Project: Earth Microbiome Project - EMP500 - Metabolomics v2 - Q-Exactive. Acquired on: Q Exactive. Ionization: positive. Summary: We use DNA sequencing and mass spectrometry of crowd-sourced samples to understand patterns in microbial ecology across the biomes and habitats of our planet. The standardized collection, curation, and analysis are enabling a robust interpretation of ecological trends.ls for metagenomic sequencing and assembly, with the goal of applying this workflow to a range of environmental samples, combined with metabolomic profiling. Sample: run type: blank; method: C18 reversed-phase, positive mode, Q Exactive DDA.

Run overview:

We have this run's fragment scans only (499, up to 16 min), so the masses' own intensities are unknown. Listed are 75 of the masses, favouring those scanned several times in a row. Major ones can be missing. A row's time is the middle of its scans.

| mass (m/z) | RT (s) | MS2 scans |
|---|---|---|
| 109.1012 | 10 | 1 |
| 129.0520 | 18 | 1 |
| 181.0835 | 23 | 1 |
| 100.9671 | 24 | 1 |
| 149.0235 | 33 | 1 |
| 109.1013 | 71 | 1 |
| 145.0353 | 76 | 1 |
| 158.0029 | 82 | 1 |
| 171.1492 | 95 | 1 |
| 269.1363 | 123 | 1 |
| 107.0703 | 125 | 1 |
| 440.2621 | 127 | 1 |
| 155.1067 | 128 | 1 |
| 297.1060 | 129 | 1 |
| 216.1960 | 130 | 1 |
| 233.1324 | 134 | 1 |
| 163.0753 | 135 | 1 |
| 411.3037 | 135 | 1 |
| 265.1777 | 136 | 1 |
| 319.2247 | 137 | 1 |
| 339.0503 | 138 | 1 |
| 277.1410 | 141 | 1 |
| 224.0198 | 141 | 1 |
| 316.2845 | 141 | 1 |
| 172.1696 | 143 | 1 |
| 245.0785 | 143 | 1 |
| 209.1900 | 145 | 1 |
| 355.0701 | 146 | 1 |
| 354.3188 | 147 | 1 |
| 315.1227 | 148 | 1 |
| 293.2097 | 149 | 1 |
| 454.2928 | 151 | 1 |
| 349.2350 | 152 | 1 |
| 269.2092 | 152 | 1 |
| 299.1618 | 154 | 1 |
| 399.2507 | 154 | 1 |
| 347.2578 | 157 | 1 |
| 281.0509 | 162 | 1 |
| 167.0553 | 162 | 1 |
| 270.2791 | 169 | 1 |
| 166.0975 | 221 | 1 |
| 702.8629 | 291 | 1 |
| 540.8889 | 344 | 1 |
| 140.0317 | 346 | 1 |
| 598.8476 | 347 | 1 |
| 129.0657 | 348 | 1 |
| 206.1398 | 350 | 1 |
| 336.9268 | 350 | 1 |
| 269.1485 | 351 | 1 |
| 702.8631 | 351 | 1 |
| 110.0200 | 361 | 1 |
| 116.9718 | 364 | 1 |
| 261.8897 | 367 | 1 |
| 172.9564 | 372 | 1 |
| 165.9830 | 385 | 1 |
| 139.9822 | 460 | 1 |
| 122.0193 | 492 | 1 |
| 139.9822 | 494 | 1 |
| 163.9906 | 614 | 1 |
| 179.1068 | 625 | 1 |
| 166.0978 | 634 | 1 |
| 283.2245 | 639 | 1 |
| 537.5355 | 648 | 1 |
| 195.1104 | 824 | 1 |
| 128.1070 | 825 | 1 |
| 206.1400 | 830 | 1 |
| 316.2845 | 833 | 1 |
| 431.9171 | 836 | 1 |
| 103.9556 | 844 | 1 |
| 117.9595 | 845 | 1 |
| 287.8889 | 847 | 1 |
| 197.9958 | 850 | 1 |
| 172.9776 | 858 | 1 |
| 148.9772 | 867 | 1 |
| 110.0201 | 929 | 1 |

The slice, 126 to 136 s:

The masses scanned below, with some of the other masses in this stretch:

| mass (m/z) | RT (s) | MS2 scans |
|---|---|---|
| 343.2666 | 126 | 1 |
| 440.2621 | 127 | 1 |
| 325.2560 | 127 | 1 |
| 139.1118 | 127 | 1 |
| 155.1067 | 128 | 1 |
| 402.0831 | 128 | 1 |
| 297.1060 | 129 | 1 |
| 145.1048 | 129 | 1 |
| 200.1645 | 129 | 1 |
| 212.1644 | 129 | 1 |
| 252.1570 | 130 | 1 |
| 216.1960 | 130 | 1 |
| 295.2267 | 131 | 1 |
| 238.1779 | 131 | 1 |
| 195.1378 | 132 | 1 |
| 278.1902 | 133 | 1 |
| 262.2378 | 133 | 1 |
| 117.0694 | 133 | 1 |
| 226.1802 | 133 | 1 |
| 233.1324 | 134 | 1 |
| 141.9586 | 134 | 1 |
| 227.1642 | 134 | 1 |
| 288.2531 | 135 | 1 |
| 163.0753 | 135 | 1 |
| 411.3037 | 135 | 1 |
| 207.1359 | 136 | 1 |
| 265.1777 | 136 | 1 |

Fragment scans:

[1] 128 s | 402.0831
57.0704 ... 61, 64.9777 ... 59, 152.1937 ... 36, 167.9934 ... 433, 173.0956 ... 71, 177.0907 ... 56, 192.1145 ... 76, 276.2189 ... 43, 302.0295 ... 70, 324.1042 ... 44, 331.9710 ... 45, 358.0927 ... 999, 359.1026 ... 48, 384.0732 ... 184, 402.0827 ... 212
Losses from the precursor: H2O to 384.0732, CO2 to 358.0927. Candidate ion formulas, none certain: C16H16F3N3O4P+, score 0.52; C14H21NNaO9S+, score 0.38. If right, neutral C16H15F3N3O4P, [M+H]+. Assuming C16H16F3N3O4P+: fragment formulas: 384.0732 C16H14F3N3O3P+, 173.0956 C12H13O+, 57.0704 C4H9+.

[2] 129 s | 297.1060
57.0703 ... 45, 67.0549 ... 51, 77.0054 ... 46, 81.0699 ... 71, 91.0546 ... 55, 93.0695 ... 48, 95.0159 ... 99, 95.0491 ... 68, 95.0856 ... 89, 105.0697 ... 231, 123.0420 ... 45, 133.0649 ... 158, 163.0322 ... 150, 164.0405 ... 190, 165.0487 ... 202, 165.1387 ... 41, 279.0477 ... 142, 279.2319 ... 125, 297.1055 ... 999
Likely formula C17H16N2OS ([M+H]+, ion C17H17N2OS+). A better scan would help confirm this.
Ranked candidates for C17H16N2OS [M+H]+:
Cc1nc2ccc(NC3CCc4c(O)cccc43)cc2s1 (0.08)
Cc1cccc2[nH]c(=S)n(C3CCOc4ccccc43)c12 (0.03)
not listed (0.89)
Peak assignments:
57.0703 C4H9+
67.0549 C5H7+
77.0054 C2H5OS+
81.0699 C6H9+
91.0546 C7H7+
93.0695 C7H9+
95.0491 C6H7O+
95.0856 C7H11+
105.0697 C8H9+
133.0649 C9H9O+
163.0322 C8H7N2S+
164.0405 C8H8N2S+•
165.0487 C8H9N2S+
297.1055 C17H17N2OS+ (precursor)

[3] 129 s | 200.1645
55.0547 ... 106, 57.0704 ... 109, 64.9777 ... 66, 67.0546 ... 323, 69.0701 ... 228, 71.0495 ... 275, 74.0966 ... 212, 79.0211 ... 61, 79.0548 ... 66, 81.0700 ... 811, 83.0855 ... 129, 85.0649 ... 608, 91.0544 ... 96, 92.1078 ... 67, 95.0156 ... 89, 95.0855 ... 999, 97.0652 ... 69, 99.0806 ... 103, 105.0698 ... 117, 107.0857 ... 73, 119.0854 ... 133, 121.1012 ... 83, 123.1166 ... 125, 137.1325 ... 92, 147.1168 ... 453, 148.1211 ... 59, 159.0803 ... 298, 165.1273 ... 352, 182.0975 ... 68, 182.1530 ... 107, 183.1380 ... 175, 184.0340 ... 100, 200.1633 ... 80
Composition C11H22NO2+; not identified further.
Peak assignments:
55.0547 C4H7+
57.0704 C4H9+
67.0546 C5H7+
69.0701 C5H9+
71.0495 C4H7O+
74.0966 C4H12N+
79.0548 C6H7+
81.0700 C6H9+
83.0855 C6H11+
85.0649 C5H9O+
91.0544 C7H7+
95.0855 C7H11+
97.0652 C6H9O+
99.0806 C6H11O+
105.0698 C8H9+
107.0857 C8H11+
119.0854 C9H11+
121.1012 C9H13+
123.1166 C9H15+
137.1325 C10H17+
147.1168 C11H15+
165.1273 C11H17O+
183.1380 C11H19O2+
200.1633 C11H22NO2+ (precursor)

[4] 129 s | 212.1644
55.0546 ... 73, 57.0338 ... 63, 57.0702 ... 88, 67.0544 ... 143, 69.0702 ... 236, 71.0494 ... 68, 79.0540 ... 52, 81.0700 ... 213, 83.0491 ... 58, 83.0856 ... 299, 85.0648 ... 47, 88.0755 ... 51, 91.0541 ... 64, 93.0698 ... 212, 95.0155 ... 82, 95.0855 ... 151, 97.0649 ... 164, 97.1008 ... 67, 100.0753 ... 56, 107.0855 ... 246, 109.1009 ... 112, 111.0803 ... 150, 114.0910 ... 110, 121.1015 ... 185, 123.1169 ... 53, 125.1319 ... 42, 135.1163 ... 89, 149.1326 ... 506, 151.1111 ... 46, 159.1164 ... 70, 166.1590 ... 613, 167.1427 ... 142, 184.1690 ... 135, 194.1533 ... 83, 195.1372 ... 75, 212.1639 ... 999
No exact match. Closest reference: Dodecanedioic acid, O=C(O)CCCCCCCCCCC(=O)O ([M+H-H2O]+ 213.1485), shifted by -0.9840 (+HN -O). Ion formula C12H22NO2+. Probably O replaced by NH (such as acid to amide); the site is not known. Treat the relationship as a lead only.
Peak assignments:
55.0546 C4H7+
57.0338 C3H5O+
57.0702 C4H9+
67.0544 C5H7+
69.0702 C5H9+
71.0494 C4H7O+
79.0540 C6H7+
81.0700 C6H9+
83.0491 C5H7O+
83.0856 C6H11+
85.0648 C5H9O+
88.0755 C4H10NO+
91.0541 C7H7+
93.0698 C7H9+
95.0855 C7H11+
97.0649 C6H9O+
97.1008 C7H13+
107.0855 C8H11+
109.1009 C8H13+
111.0803 C7H11O+
114.0910 C6H12NO+
121.1015 C9H13+
123.1169 C9H15+
125.1319 C9H17+
135.1163 C10H15+
149.1326 C11H17+
159.1164 C12H15+
166.1590 C11H20N+
167.1427 C11H19O+
212.1639 C12H22NO2+ (precursor)

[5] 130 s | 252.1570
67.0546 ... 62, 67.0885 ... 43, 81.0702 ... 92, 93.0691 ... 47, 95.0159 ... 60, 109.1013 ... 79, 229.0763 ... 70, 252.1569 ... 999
Likely formula C12H23NO3 ([M+Na]+, ion C12H23NNaO3+). Class: Fatty Acyls. This ion alone may not settle the call.
Peak assignments:
67.0546 C5H7+
81.0702 C6H9+
93.0691 C7H9+
109.1013 C8H13+
252.1569 C12H23NNaO3+ (precursor)

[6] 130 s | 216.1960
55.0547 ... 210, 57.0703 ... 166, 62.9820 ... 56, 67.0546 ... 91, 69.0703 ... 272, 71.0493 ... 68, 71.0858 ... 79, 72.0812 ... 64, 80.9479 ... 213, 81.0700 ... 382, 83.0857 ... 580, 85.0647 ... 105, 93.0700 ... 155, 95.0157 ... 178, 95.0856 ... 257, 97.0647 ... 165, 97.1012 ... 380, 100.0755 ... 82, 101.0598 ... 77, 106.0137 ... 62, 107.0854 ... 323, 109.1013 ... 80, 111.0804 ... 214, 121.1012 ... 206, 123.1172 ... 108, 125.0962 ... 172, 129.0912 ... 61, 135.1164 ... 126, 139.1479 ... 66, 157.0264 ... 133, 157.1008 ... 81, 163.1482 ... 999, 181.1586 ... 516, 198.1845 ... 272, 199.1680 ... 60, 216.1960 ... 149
Composition C12H26NO2+; not identified further.
Peak assignments:
55.0547 C4H7+
57.0703 C4H9+
67.0546 C5H7+
69.0703 C5H9+
71.0493 C4H7O+
71.0858 C5H11+
72.0812 C4H10N+
81.0700 C6H9+
83.0857 C6H11+
85.0647 C5H9O+
93.0700 C7H9+
95.0856 C7H11+
97.0647 C6H9O+
97.1012 C7H13+
100.0755 C5H10NO+
101.0598 C5H9O2+
107.0854 C8H11+
109.1013 C8H13+
111.0804 C7H11O+
121.1012 C9H13+
123.1172 C9H15+
129.0912 C7H13O2+
135.1164 C10H15+
139.1479 C10H19+
163.1482 C12H19+
181.1586 C12H21O+
198.1845 C12H24NO+
216.1960 C12H26NO2+ (precursor)

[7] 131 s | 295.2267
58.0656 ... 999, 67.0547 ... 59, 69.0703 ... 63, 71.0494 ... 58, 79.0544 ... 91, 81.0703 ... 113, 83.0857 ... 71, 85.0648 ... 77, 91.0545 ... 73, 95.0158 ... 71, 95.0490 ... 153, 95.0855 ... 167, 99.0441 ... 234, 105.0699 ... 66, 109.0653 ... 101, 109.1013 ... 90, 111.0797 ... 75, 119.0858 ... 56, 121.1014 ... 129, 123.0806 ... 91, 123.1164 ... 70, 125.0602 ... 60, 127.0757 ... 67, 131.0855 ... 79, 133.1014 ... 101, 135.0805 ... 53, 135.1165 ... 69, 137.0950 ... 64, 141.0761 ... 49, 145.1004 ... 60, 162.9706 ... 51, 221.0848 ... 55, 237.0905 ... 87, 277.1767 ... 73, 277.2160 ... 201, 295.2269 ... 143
Likely formula C18H30O3 ([M+H]+, ion C18H31O3+).
Peak assignments:
67.0547 C5H7+
69.0703 C5H9+
71.0494 C4H7O+
79.0544 C6H7+
81.0703 C6H9+
83.0857 C6H11+
85.0648 C5H9O+
91.0545 C7H7+
95.0490 C6H7O+
95.0855 C7H11+
99.0441 C5H7O2+
105.0699 C8H9+
109.0653 C7H9O+
109.1013 C8H13+
111.0797 C7H11O+
119.0858 C9H11+
121.1014 C9H13+
123.0806 C8H11O+
123.1164 C9H15+
125.0602 C7H9O2+
127.0757 C7H11O2+
131.0855 C10H11+
133.1014 C10H13+
135.0805 C9H11O+
135.1165 C10H15+
145.1004 C11H13+
277.2160 C18H29O2+
295.2269 C18H31O3+ (precursor)

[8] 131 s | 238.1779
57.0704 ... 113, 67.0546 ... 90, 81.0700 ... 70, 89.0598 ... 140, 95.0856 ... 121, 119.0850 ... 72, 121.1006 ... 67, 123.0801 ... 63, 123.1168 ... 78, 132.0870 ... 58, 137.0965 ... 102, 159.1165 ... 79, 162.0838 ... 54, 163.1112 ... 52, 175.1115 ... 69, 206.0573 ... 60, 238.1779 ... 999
Composition C12H25NNaO2+; not identified further. This ion alone may not settle the call.
Peak assignments:
57.0704 C4H9+
67.0546 C5H7+
81.0700 C6H9+
95.0856 C7H11+
119.0850 C9H11+
121.1006 C9H13+
123.0801 C8H11O+
123.1168 C9H15+
137.0965 C9H13O+
238.1779 C12H25NNaO2+ (precursor)

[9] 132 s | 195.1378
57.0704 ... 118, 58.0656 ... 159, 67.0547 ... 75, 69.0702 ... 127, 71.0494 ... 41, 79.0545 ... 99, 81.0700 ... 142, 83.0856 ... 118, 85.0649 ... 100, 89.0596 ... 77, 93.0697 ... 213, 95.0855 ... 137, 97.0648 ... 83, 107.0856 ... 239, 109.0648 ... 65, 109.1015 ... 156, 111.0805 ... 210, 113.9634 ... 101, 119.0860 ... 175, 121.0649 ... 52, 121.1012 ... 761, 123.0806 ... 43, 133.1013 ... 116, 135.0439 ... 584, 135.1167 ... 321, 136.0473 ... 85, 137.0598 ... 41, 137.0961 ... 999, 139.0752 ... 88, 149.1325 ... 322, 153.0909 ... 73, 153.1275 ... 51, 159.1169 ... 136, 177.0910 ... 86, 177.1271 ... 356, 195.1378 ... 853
Composition C12H19O2+; not identified further.
Peak assignments:
57.0704 C4H9+
67.0547 C5H7+
69.0702 C5H9+
71.0494 C4H7O+
79.0545 C6H7+
81.0700 C6H9+
83.0856 C6H11+
85.0649 C5H9O+
93.0697 C7H9+
95.0855 C7H11+
97.0648 C6H9O+
107.0856 C8H11+
109.0648 C7H9O+
109.1015 C8H13+
111.0805 C7H11O+
119.0860 C9H11+
121.0649 C8H9O+
121.1012 C9H13+
123.0806 C8H11O+
133.1013 C10H13+
135.1167 C10H15+
137.0598 C8H9O2+
137.0961 C9H13O+
139.0752 C8H11O2+
149.1325 C11H17+
153.0909 C9H13O2+
153.1275 C10H17O+
159.1169 C12H15+
177.1271 C12H17O+
195.1378 C12H19O2+ (precursor)

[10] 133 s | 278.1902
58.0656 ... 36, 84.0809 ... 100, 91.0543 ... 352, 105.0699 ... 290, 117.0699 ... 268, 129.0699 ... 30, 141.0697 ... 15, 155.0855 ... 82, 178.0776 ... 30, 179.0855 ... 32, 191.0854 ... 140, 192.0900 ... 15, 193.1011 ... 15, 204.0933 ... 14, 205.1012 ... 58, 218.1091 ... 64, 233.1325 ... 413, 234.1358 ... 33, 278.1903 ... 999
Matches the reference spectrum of Amitriptyline. Formula C20H23N, ion [M+H]+, structure CN(C)CCC=C1c2ccccc2CCc2ccccc21.
Peak assignments:
58.0656 C3H8N+ dimethyliminium
84.0809 C5H10N+
91.0543 C7H7+ benzyl/tropylium
105.0699 C8H9+
117.0699 C9H9+
129.0699 C10H9+
141.0697 C11H9+
155.0855 C12H11+
179.0855 C14H11+
191.0854 C15H11+
193.1011 C15H13+
205.1012 C16H13+ (piece *C=C1c2ccccc2CCc2ccccc21)
218.1091 C17H14+•
233.1325 C18H17+
278.1903 C20H24N+ (precursor)

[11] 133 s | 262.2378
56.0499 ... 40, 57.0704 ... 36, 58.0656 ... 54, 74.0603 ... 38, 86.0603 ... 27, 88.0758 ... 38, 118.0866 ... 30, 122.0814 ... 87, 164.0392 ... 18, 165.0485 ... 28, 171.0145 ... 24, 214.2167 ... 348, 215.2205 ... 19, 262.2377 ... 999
Tentatively N,N-bis(2-hydroxyethyl)decan-1-amine oxide, CCCCCCCCCC[N+]([O-])(CCO)CCO or a related isomer (C14H31NO3, [M+H]+).
Peak assignments:
56.0499 C3H6N+
57.0704 C4H9+
58.0656 C3H8N+
74.0603 C3H8NO+
86.0603 C4H8NO+
88.0758 C4H10NO+
118.0866 C5H12NO2+
122.0814 C4H12NO3+
214.2167 C13H28NO+
262.2377 C14H32NO3+ (precursor)

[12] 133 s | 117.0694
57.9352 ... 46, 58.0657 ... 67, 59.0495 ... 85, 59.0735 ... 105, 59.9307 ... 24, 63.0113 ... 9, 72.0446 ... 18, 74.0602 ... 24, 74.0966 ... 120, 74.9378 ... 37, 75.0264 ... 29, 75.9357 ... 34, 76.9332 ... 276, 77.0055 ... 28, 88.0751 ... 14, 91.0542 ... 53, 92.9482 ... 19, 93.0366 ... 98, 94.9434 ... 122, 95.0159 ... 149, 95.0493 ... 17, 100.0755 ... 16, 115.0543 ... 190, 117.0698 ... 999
Composition C9H9+; not identified further. A better scan would help confirm this.

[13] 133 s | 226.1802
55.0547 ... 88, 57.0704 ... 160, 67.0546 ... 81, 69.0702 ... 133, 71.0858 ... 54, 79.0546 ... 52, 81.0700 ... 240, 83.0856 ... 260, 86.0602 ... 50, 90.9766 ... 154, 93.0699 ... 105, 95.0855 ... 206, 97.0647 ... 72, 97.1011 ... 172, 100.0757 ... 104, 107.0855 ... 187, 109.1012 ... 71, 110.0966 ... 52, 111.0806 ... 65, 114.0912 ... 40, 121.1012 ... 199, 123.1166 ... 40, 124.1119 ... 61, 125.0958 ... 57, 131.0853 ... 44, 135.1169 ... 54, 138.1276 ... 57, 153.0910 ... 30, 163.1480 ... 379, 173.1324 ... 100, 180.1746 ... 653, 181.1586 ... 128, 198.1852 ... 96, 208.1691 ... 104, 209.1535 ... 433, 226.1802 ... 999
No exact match. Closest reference: FA 13:1;O2 ([M+H-H2O]+ 227.1642), shifted by -0.9840 (+HN -O). Ion formula C13H24NO2+. Suggests O replaced by NH (such as acid to amide). Treat the relationship as a lead only.
Peak assignments:
55.0547 C4H7+
57.0704 C4H9+
67.0546 C5H7+
69.0702 C5H9+
71.0858 C5H11+
79.0546 C6H7+
81.0700 C6H9+
83.0856 C6H11+
93.0699 C7H9+
95.0855 C7H11+
97.0647 C6H9O+
97.1011 C7H13+
100.0757 C5H10NO+
107.0855 C8H11+
109.1012 C8H13+
110.0966 C7H12N+
111.0806 C7H11O+
114.0912 C6H12NO+
121.1012 C9H13+
123.1166 C9H15+
124.1119 C8H14N+
125.0958 C8H13O+
135.1169 C10H15+
138.1276 C9H16N+
163.1480 C12H19+
180.1746 C12H22N+
181.1586 C12H21O+
226.1802 C13H24NO2+ (precursor)

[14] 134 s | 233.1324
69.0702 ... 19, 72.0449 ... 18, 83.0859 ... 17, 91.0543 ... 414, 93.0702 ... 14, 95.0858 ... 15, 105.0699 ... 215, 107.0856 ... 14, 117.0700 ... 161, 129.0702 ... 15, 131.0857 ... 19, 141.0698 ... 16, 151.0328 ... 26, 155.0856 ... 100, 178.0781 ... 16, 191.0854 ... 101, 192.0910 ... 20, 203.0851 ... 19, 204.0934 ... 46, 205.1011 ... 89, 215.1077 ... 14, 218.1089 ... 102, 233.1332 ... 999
Composition C18H17+; not identified further.
Peak assignments:
69.0702 C5H9+
83.0859 C6H11+
91.0543 C7H7+
105.0699 C8H9+
117.0700 C9H9+
131.0857 C10H11+
155.0856 C12H11+
191.0854 C15H11+
203.0851 C16H11+
204.0934 C16H12+•
205.1011 C16H13+
218.1089 C17H14+•
233.1332 C18H17+ (precursor)

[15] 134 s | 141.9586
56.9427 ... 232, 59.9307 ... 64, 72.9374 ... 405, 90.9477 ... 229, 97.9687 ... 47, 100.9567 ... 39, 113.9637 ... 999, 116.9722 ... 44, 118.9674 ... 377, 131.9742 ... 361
Reads as inorganic or metal-containing ion.

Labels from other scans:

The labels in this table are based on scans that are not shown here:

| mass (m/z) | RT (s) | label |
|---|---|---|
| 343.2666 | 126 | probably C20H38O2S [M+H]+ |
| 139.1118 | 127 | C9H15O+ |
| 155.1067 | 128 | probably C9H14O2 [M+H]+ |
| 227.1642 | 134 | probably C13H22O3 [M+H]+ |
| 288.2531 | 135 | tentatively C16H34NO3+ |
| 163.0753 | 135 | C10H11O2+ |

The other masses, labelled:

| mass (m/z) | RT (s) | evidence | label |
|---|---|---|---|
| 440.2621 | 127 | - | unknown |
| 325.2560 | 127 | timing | probably [M+H-H2O]+ of the molecule that gives 343.2666 (C20H38O2S) |
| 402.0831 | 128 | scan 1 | unknown |
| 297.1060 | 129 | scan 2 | probably C17H16N2OS [M+H]+ |
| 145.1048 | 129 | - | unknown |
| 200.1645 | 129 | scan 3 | C11H22NO2+ |
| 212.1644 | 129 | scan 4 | C12H22NO2+ |
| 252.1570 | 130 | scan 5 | probably C12H23NO3 [M+Na]+ |
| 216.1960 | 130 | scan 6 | C12H26NO2+ |
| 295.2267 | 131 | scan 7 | probably C18H30O3 [M+H]+ |
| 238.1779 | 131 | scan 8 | probably C12H25NNaO2+ |
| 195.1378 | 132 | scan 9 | C12H19O2+ |
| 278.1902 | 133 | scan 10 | putatively Amitriptyline, C20H23N [M+H]+ |
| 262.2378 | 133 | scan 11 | tentatively N,N-bis(2-hydroxyethyl)decan-1-amine oxide or an isomer, C14H31NO3 [M+H]+, usually a lab contaminant |
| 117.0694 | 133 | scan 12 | probably C9H9+ |
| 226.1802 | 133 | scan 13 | C13H24NO2+ |
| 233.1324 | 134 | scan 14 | C18H17+ |
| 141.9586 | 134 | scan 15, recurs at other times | probably an inorganic or metal-containing ion (perhaps background, or a peak's tail) |
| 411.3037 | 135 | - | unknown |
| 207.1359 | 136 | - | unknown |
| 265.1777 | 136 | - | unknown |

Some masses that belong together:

- At 126 s, 2 masses probably come from one molecule, C20H38O2S: 343.2666 [M+H]+ and 325.2560 [M+H-H2O]+.